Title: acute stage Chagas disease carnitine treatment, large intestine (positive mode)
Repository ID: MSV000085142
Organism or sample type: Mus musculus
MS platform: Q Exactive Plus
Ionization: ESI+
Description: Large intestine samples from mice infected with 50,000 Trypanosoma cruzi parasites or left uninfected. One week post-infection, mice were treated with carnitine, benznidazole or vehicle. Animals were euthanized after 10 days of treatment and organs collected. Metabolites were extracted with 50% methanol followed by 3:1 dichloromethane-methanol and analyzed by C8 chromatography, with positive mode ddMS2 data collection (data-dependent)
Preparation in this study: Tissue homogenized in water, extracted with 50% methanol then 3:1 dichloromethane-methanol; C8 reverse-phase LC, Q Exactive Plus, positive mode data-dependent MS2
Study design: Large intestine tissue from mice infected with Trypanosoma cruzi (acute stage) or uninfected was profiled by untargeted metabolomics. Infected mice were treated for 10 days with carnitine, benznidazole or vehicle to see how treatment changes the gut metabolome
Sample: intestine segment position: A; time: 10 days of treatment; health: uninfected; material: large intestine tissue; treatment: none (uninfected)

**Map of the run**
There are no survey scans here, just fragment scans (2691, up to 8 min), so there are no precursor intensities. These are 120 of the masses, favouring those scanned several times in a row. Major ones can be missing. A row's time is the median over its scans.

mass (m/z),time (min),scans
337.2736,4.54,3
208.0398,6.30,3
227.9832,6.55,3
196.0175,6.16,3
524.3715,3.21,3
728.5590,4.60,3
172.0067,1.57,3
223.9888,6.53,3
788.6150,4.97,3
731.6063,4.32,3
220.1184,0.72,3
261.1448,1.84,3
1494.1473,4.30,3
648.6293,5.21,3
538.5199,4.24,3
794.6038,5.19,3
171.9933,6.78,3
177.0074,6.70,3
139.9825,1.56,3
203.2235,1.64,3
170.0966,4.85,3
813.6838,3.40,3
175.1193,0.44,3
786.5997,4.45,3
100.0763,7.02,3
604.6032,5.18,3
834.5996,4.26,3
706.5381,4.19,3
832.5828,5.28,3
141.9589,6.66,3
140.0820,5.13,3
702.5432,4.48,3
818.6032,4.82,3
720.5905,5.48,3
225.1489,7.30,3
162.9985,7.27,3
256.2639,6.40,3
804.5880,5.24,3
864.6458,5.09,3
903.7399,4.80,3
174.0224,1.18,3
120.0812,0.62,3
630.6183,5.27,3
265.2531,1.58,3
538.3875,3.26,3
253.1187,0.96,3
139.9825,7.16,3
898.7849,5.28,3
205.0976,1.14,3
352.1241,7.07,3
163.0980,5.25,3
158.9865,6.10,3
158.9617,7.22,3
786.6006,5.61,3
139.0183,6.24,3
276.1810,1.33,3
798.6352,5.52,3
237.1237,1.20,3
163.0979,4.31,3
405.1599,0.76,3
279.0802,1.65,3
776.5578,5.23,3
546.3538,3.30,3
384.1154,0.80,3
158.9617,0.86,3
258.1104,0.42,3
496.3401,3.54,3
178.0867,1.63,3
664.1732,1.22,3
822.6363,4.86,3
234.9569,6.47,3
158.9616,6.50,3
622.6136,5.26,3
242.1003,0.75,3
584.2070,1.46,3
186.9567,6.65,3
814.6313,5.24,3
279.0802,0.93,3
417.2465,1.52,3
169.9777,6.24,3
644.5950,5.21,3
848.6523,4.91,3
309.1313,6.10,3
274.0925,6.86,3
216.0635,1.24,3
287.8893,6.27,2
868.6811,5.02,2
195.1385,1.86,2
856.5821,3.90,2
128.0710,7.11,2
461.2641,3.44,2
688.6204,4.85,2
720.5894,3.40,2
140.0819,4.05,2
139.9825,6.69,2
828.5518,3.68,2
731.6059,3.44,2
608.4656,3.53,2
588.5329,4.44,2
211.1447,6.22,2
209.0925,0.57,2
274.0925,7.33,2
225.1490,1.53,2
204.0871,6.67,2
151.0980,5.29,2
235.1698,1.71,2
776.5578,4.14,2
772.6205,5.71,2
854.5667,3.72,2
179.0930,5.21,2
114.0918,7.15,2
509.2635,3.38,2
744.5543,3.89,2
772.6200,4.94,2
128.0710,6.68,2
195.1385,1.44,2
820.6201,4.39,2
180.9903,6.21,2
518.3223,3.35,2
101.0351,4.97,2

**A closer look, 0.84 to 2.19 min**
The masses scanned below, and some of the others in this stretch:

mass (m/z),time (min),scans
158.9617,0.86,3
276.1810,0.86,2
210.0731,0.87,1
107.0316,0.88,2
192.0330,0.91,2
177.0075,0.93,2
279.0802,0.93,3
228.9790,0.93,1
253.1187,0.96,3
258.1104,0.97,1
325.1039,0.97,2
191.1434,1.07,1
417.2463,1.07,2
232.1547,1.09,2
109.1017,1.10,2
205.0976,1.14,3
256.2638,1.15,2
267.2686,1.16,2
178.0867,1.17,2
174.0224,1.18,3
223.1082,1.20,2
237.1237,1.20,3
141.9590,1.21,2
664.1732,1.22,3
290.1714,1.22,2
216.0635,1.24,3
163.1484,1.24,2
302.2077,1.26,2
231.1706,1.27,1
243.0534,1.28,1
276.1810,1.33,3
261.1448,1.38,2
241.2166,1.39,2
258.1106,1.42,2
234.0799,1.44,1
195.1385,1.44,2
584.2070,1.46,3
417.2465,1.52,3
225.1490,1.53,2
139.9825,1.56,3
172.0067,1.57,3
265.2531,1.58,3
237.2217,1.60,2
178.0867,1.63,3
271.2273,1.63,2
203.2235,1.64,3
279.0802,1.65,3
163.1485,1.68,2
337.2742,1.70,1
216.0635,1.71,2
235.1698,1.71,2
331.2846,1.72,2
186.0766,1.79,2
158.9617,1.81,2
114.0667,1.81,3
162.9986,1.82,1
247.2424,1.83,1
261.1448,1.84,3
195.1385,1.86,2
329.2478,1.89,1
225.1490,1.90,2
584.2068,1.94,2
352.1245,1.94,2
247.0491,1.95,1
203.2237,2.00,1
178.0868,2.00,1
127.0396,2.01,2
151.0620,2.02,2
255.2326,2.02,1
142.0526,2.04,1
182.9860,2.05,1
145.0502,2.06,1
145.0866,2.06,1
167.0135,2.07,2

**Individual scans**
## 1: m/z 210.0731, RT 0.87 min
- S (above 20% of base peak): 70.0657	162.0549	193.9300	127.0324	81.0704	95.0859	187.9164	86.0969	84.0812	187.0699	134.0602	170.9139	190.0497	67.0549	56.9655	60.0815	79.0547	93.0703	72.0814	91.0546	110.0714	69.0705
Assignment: Fragments with one fitting formula: 86.0969 C5H12N+, 84.0812 C5H10N+, 81.0704 C6H9+, 79.0547 C6H7+, 72.0814 C4H10N+, 70.0657 C4H8N+, 69.0705 C5H9+, 67.0549 C5H7+, 60.0815 C3H10N+. Commonly read as 86.0969 (leucine or isoleucine immonium), 84.0812 (lysine or pipecolate immonium), 70.0657 (proline immonium), though other structures fit. No formula scored well. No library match.

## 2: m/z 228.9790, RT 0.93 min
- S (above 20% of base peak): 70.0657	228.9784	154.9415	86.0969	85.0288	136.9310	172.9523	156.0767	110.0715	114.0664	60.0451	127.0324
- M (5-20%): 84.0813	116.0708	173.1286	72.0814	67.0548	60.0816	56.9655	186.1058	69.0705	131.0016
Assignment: Precursor loses H3PO4 to 131.0016. No formula scored well. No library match.

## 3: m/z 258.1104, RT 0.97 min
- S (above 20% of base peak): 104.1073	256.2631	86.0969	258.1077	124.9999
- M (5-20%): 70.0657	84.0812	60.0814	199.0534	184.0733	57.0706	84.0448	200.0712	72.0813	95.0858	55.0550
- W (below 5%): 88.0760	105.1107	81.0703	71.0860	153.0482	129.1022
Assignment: Fragments with one fitting formula: 104.1073 C5H14NO+, 95.0858 C7H11+, 86.0969 C5H12N+, 84.0812 C5H10N+, 84.0448 C4H6NO+, 72.0813 C4H10N+, 70.0657 C4H8N+, 60.0814 C3H10N+, 57.0706 C4H9+, 55.0550 C4H7+. Commonly read as 104.1073 (choline), 70.0657 (proline immonium), though other structures fit. No formula scored well. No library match.

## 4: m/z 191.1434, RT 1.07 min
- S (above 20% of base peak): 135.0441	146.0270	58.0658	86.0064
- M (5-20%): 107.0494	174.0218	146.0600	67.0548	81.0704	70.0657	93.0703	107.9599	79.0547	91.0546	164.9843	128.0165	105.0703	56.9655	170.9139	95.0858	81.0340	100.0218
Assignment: Fragments with one fitting formula: 107.0494 C7H7O+, 105.0703 C8H9+, 95.0858 C7H11+, 93.0703 C7H9+, 91.0546 C7H7+, 81.0704 C6H9+, 81.0340 C5H5O+, 79.0547 C6H7+, 67.0548 C5H7+. No formula scored well. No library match.

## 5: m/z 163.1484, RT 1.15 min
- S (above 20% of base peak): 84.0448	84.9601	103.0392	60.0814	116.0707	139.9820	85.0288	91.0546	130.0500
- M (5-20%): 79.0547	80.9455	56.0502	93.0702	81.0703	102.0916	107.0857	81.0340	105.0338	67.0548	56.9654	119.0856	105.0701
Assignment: Best ion formula, uncertain: C12H19+. This spectrum alone may not be enough to confirm it. Much of the strong signal is not assigned to this ion.

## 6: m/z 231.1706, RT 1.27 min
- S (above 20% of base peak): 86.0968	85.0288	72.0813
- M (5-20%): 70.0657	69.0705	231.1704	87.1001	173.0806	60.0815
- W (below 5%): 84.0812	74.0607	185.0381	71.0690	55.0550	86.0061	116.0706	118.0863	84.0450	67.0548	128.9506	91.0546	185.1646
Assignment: [M+H]+ of C11H22N2O3; a weak lead is ValylIsoleucine, CCC(C)C(NC(=O)C(N)C(C)C)C(=O)O or something close to it. (p = 0.51).
Fragment ions: 60.0815 = C3H10N+; 69.0705 = C5H9+; 70.0657 = C4H8N+; 72.0813 = C4H10N+; 74.0607 = C3H8NO+; 84.0812 = C5H10N+; 85.0288 = C4H5O2+; 86.0968 = C5H12N+; 231.1704 = C11H23N2O3+ (precursor)

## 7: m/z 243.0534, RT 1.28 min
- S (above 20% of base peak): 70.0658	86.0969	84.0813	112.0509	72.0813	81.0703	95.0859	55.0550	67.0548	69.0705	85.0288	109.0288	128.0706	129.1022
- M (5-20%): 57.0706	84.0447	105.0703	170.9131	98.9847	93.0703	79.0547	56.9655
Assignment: Fragments with one fitting formula: 109.0288 C6H5O2+, 105.0703 C8H9+, 95.0859 C7H11+, 93.0703 C7H9+, 85.0288 C4H5O2+, 84.0813 C5H10N+, 84.0447 C4H6NO+, 81.0703 C6H9+, 79.0547 C6H7+, 72.0813 C4H10N+, 70.0658 C4H8N+, 69.0705 C5H9+, 67.0548 C5H7+, 57.0706 C4H9+, 55.0550 C4H7+. Commonly read as 84.0813 (lysine or pipecolate immonium), 84.0447 (glutamate or glutamine fragment), 70.0658 (proline immonium), though other structures fit. Candidate ion formulas, none certain: C10H12ClN2O3+, score 0.20. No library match.

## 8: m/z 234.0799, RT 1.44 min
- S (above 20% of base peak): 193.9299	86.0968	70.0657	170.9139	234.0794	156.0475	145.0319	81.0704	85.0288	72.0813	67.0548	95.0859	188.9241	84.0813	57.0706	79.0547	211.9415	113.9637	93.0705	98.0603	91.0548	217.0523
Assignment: Best ion formula, uncertain: C9H16NO4S+. This spectrum alone may not be enough to confirm it. (p = 0.66).
Fragment ions: 57.0706 = C4H9+; 67.0548 = C5H7+; 70.0657 = C4H8N+; 72.0813 = C4H10N+; 79.0547 = C6H7+; 81.0704 = C6H9+; 84.0813 = C5H10N+; 85.0288 = C4H5O2+; 86.0968 = C5H12N+; 91.0548 = C7H7+; 93.0705 = C7H9+; 95.0859 = C7H11+; 98.0603 = C5H8NO+; 145.0319 = C6H9O2S+ (C3H7NO2 lost); 156.0475 = C7H10NOS+ (C2H6O3 lost); 217.0523 = C9H13O4S+ (NH3 lost); 234.0794 = C9H16NO4S+ (precursor)

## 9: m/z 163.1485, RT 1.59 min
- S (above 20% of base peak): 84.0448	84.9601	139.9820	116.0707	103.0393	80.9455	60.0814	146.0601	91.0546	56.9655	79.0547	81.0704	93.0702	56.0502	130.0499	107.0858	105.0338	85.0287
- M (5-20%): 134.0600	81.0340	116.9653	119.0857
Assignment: Best ion formula, uncertain: C12H19+. Possibly formed in the source. Much of the strong signal is not assigned to this ion.

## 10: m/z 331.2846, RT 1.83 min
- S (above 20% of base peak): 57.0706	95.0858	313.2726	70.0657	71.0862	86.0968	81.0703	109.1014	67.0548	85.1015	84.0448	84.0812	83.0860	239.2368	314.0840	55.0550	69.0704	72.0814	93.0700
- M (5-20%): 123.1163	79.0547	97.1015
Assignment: Fragments with one fitting formula: 123.1163 C9H15+, 109.1014 C8H13+, 97.1015 C7H13+, 95.0858 C7H11+, 93.0700 C7H9+, 86.0968 C5H12N+, 85.1015 C6H13+, 84.0812 C5H10N+, 84.0448 C4H6NO+, 83.0860 C6H11+, 81.0703 C6H9+, 79.0547 C6H7+, 72.0814 C4H10N+, 71.0862 C5H11+, 70.0657 C4H8N+, 69.0704 C5H9+, 67.0548 C5H7+, 57.0706 C4H9+, 55.0550 C4H7+. Commonly read as 86.0968 (leucine or isoleucine immonium), 84.0812 (lysine or pipecolate immonium), 84.0448 (glutamate or glutamine fragment), though other structures fit. No formula scored well. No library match.

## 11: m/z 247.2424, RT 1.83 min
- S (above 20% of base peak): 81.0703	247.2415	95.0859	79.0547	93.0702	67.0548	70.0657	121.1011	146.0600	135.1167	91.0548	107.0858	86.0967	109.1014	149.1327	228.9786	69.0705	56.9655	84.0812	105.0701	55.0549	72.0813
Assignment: Fragments with one fitting formula: 149.1327 C11H17+, 135.1167 C10H15+, 121.1011 C9H13+, 109.1014 C8H13+, 107.0858 C8H11+, 105.0701 C8H9+, 95.0859 C7H11+, 93.0702 C7H9+, 91.0548 C7H7+, 81.0703 C6H9+, 79.0547 C6H7+, 69.0705 C5H9+, 67.0548 C5H7+, 55.0549 C4H7+. Commonly read as 91.0548 (benzyl or tropylium), though other structures fit. No formula scored well. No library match.

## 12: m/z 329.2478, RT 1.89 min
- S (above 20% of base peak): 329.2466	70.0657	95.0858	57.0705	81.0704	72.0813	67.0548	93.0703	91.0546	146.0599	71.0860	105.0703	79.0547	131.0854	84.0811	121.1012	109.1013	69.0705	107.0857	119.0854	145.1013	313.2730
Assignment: Fragments with one fitting formula: 145.1013 C11H13+, 131.0854 C10H11+, 121.1012 C9H13+, 119.0854 C9H11+, 109.1013 C8H13+, 107.0857 C8H11+, 105.0703 C8H9+, 95.0858 C7H11+, 93.0703 C7H9+, 91.0546 C7H7+, 84.0811 C5H10N+, 81.0704 C6H9+, 79.0547 C6H7+, 72.0813 C4H10N+, 71.0860 C5H11+, 70.0657 C4H8N+, 69.0705 C5H9+, 67.0548 C5H7+, 57.0705 C4H9+. Commonly read as 91.0546 (benzyl or tropylium), 84.0811 (lysine or pipecolate immonium), 70.0657 (proline immonium), though other structures fit. No formula scored well. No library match.

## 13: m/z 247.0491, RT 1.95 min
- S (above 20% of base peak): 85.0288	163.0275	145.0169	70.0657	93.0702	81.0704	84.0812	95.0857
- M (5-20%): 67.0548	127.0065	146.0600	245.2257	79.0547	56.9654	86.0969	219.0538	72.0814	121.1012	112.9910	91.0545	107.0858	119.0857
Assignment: Precursor loses CO to 219.0538. Fragments with one fitting formula: 95.0857 C7H11+, 93.0702 C7H9+, 91.0545 C7H7+, 85.0288 C4H5O2+, 84.0812 C5H10N+, 81.0704 C6H9+, 79.0547 C6H7+, 72.0814 C4H10N+, 70.0657 C4H8N+, 67.0548 C5H7+. Commonly read as 84.0812 (lysine or pipecolate immonium), 70.0657 (proline immonium), though other structures fit. No formula scored well. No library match.

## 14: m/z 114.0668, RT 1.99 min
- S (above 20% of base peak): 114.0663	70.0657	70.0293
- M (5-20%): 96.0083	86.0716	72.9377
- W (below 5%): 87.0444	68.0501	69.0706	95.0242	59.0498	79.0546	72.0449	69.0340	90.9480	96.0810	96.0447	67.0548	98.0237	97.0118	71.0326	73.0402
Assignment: Best ion formula, uncertain: C4H8N3O+.

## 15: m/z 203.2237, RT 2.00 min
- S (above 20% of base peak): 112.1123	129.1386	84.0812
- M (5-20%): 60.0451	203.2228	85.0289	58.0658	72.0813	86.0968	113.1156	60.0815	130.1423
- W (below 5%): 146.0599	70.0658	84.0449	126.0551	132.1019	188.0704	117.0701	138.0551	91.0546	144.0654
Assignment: Likely Spermine, NCCCNCCCCNCCCN (C10H26N4, [M+H]+). (p = 0.89).
Structure candidates for C10H26N4 [M+H]+, most likely first: Spermine, NCCCNCCCCNCCCN, p=0.89; something else, p=0.11
Fragment ions: 58.0658 = C3H8N+; 60.0815 = C3H10N+; 70.0658 = C4H8N+; 72.0813 = C4H10N+; 84.0812 = C5H10N+; 86.0968 = C5H12N+; 129.1386 = C7H17N2+ (*CCCCNCCCN); 203.2228 = C10H27N4+ (precursor)

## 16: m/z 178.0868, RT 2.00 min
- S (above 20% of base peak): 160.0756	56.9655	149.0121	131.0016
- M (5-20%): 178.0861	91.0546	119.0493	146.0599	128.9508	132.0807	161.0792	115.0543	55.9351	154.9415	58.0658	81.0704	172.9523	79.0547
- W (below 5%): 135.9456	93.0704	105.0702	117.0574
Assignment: Likely 5-Hydroxytryptophol, OCCc1c[nH]c2ccc(O)cc12 (C10H11NO2, [M+H]+). (p = 0.86).
Structure candidates for C10H11NO2 [M+H]+, most likely first: 5-Hydroxytryptophol, OCCc1c[nH]c2ccc(O)cc12, p=0.86; something else, p=0.14
Fragment ions: 58.0658 = C3H8N+; 79.0547 = C6H7+ (C4H5NO2 lost); 81.0704 = C6H9+ (C4H3NO2 lost); 91.0546 = C7H7+ (C3H5NO2 lost); 93.0704 = C7H9+ (C3H3NO2 lost); 105.0702 = C8H9+ (C2H3NO2 lost); 115.0543 = C9H7+ (CH5NO2 lost); 119.0493 = C8H7O+ (C2H5NO lost); 132.0807 = C9H10N+ (CH2O2 lost); 146.0599 = C9H8NO+ (CH4O lost); 160.0756 = C10H10NO+ (H2O lost); 178.0861 = C10H12NO2+ (precursor)

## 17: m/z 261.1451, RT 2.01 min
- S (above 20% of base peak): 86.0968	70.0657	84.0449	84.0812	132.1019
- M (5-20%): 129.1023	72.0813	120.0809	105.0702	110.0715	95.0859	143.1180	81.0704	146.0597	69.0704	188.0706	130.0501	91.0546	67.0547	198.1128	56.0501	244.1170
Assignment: [M+H]+ of C11H20N2O5; a weak lead is gamma-Glutamylleucine, CC(C)CC(NC(=O)CCC(N)C(=O)O)C(=O)O or something close to it. (p = 0.58).
Structure candidates for C11H20N2O5 [M+H]+, most likely first: gamma-Glutamylleucine, CC(C)CC(NC(=O)CCC(N)C(=O)O)C(=O)O, p=0.21; gamma-Glu-Ile, CCC(C)C(NC(=O)CCC(N)C(=O)O)C(=O)O, p=0.17; 2-[[(4S)-4-amino-4-carboxybutanoyl]amino]hexanoic acid, CCCCC(NC(=O)CCC(N)C(=O)O)C(=O)O, p=0.03; something else, p=0.59
Fragment ions: 56.0501 = C3H6N+; 67.0547 = C5H7+; 69.0704 = C5H9+; 70.0657 = C4H8N+; 72.0813 = C4H10N+; 81.0704 = C6H9+; 84.0449 = C4H6NO+; 84.0812 = C5H10N+; 86.0968 = C5H12N+; 91.0546 = C7H7+; 95.0859 = C7H11+; 105.0702 = C8H9+; 120.0809 = C8H10N+; 129.1023 = C6H13N2O+; 130.0501 = C5H8NO3+; 132.1019 = C6H14NO2+; 143.1180 = C7H15N2O+; 146.0597 = C9H8NO+; 198.1128 = C10H16NO3+ (CH5NO2 lost)

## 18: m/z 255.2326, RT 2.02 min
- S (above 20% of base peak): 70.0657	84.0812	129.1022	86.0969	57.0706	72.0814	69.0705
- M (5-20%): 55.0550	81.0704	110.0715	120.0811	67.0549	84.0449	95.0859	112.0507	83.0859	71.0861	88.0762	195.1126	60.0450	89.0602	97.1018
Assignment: Fragments with one fitting formula: 97.1018 C7H13+, 95.0859 C7H11+, 89.0602 C4H9O2+, 83.0859 C6H11+, 81.0704 C6H9+, 71.0861 C5H11+, 69.0705 C5H9+, 67.0549 C5H7+, 57.0706 C4H9+, 55.0550 C4H7+. No formula scored well. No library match.

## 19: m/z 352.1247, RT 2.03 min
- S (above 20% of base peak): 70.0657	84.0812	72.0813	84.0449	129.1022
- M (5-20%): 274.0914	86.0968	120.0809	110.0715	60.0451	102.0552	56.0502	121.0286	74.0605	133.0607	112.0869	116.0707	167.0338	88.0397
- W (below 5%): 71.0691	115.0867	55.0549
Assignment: Best ion formula, uncertain: C13H22NO10+. (p = 0.55).
Structure candidates for C13H21NO10 [M+H]+, most likely first: N-Acetyl-9-O-acetylneuraminic acid, CC(=O)NC1C(O)CC(O)(C(=O)O)OC1C(O)C(O)COC(C)=O, p=0.18; CC(=O)NC1C(OC(C)=O)CC(O)(C(=O)O)OC1C(O)C(O)CO, p=0.06; 7-O-Acetyl-N-acetylneuraminic acid, CC(=O)NC1C(O)CC(O)(C(=O)O)OC1C(OC(C)=O)C(O)CO, p=0.05; CC(=O)NC1C(O)CC(OC(C)=O)(C(=O)O)OC1C(O)C(O)CO, p=0.03; CC(=O)N(C(C)=O)C1C(O)CC(O)(C(=O)O)OC1C(O)C(O)CO, p=0.03; something else, p=0.65
Fragment ions: 55.0549 = C4H7+; 56.0502 = C3H6N+; 60.0451 = C2H6NO+; 70.0657 = C4H8N+; 72.0813 = C4H10N+; 74.0605 = C3H8NO+; 84.0449 = C4H6NO+; 84.0812 = C5H10N+; 86.0968 = C5H12N+; 88.0397 = C3H6NO2+; 102.0552 = C4H8NO2+; 116.0707 = C5H10NO2+; 120.0809 = C8H10N+; 121.0286 = C7H5O2+; 167.0338 = C8H7O4+; 274.0914 = C11H16NO7+ (C2H6O3 lost)

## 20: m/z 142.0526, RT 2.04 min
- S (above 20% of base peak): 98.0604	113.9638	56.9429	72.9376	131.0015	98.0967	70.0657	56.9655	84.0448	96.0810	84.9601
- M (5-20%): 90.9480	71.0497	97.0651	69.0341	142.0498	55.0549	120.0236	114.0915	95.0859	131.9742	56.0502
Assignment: C6H8NO3+; most likely C6H7NO3 as [M+H]+. No structure assigned. Much of the strong signal is not assigned to this ion.

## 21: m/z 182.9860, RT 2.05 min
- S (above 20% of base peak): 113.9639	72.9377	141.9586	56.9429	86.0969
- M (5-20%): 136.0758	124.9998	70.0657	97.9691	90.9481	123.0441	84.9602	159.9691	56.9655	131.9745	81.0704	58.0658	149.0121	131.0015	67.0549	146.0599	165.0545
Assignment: Likely inorganic or metal-containing ion. (p = 0.80)

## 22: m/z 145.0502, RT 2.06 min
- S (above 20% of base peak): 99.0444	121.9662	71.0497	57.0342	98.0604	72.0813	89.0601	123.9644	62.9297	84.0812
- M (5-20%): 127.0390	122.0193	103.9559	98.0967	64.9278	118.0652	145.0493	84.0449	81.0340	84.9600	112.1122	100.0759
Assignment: Precursor loses H2O to 127.0390, CH2O2 to 99.0444, CH2O2 + H2O to 81.0340, C2H2O3 to 71.0497. Fragments with one fitting formula: 99.0444 C5H7O2+, 89.0601 C4H9O2+, 84.0449 C4H6NO+, 81.0340 C5H5O+, 71.0497 C4H7O+, 57.0342 C3H5O+. Commonly read as 89.0601 (polyethylene glycol unit), though other structures fit. No formula scored well. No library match.

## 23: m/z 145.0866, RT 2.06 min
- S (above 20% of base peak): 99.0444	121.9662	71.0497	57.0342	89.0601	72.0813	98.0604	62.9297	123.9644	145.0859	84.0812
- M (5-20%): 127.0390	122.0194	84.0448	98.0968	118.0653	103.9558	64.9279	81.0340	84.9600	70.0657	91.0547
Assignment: Precursor loses C2H6O to 99.0444. Fragments with one fitting formula: 99.0444 C5H7O2+, 98.0604 C5H8NO+, 89.0601 C4H9O2+, 84.0812 C5H10N+, 84.0448 C4H6NO+, 72.0813 C4H10N+, 71.0497 C4H7O+, 70.0657 C4H8N+, 57.0342 C3H5O+. Commonly read as 89.0601 (polyethylene glycol unit), 84.0812 (lysine or pipecolate immonium), 84.0448 (glutamate or glutamine fragment), though other structures fit. No formula scored well. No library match.

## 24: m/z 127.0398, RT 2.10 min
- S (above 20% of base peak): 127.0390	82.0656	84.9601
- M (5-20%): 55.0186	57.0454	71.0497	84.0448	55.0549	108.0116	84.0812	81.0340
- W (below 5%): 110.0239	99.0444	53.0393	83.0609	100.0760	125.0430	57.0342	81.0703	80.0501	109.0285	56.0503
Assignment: Precursor loses CO to 99.0444, CH2O2 to 81.0340, C2H2O3 to 53.0393. Fragments with one fitting formula: 99.0444 C5H7O2+, 81.0340 C5H5O+, 71.0497 C4H7O+, 57.0454 C2H5N2+, 57.0342 C3H5O+, 55.0549 C4H7+, 55.0186 C3H3O+, 53.0393 C4H5+. No formula scored well. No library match.

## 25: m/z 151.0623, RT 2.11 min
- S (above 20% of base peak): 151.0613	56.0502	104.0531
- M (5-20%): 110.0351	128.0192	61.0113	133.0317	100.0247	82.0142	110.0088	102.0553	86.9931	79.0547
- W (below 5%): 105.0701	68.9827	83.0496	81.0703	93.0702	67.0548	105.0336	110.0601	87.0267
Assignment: Ion formula C6H7N4O+; adduct and structure open.

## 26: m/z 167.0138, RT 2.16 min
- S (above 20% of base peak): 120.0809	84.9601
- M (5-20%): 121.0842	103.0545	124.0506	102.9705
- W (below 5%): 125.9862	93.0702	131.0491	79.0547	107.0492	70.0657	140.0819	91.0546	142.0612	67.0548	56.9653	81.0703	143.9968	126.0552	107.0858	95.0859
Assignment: Probably not a sample metabolite as such: calcium adduct ion, CaC5H7N2O2+. This scan alone may not settle the call. (p = 0.78)

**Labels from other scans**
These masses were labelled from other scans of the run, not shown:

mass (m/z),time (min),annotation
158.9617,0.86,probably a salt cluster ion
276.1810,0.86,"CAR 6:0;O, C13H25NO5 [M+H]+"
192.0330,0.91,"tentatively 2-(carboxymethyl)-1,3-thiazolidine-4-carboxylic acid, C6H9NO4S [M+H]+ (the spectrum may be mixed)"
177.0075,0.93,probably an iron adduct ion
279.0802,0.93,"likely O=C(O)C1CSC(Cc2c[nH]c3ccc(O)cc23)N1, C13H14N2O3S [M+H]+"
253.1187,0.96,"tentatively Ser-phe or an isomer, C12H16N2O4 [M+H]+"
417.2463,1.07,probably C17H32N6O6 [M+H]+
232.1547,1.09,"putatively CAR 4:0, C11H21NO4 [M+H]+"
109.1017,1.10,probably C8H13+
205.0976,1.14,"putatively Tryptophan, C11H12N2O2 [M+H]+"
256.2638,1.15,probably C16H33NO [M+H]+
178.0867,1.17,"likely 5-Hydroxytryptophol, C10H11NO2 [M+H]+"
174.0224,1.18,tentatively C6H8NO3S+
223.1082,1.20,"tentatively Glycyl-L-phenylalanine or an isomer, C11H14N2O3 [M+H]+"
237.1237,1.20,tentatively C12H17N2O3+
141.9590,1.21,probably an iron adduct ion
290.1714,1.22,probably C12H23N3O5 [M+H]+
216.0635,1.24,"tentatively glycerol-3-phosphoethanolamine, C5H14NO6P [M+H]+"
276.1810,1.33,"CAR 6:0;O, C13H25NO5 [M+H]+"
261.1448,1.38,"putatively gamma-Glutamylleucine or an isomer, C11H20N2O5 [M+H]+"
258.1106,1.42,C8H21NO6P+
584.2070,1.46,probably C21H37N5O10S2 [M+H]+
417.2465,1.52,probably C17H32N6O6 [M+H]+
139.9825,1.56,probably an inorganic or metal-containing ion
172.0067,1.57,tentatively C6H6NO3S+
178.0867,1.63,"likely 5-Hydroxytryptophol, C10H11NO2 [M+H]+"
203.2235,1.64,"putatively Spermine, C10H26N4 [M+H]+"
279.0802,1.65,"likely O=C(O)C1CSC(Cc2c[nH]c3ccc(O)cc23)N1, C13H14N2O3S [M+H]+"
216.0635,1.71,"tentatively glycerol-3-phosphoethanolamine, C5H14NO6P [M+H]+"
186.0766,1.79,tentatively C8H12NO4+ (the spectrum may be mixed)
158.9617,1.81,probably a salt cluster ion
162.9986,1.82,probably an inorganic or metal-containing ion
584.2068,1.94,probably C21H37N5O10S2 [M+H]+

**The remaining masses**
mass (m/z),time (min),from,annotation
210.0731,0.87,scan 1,unassigned
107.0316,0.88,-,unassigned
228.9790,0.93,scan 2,unassigned
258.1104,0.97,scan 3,unassigned
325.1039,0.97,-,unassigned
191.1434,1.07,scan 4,unassigned
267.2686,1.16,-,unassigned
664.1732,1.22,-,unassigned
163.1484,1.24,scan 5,tentatively C12H19+ (the spectrum may be mixed)
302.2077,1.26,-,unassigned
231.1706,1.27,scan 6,"tentatively ValylIsoleucine or an isomer, C11H22N2O3 [M+H]+"
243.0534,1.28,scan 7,unassigned
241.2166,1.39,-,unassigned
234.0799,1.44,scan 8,tentatively C9H16NO4S+
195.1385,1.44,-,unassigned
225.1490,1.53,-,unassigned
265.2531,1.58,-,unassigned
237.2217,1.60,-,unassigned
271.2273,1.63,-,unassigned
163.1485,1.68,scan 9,tentatively C12H19+ (the spectrum may be mixed)
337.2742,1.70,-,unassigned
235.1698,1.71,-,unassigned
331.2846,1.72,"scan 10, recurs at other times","unassigned (perhaps background, or a peak's tail)"
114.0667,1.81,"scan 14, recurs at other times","tentatively C4H8N3O+ (perhaps background, or a peak's tail)"
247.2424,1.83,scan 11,unassigned
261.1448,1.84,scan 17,"tentatively gamma-Glutamylleucine or an isomer, C11H20N2O5 [M+H]+"
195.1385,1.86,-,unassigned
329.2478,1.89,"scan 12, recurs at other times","unassigned (perhaps background, or a peak's tail)"
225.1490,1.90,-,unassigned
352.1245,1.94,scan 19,tentatively C13H22NO10+
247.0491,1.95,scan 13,unassigned
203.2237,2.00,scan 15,"likely Spermine, C10H26N4 [M+H]+"
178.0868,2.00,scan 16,"likely 5-Hydroxytryptophol, C10H11NO2 [M+H]+"
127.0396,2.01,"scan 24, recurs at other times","unassigned (perhaps background, or a peak's tail)"
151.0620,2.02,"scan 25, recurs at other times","probably C6H7N4O+ (perhaps background, or a peak's tail)"
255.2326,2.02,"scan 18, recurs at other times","unassigned (perhaps background, or a peak's tail)"
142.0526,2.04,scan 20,probably C6H7NO3 [M+H]+ (the spectrum may be mixed)
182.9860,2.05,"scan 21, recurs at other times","probably an inorganic or metal-containing ion (perhaps background, or a peak's tail)"
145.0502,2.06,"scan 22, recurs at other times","unassigned (perhaps background, or a peak's tail)"
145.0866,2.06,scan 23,unassigned
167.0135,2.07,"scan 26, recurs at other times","probably a calcium adduct ion (perhaps background, or a peak's tail)"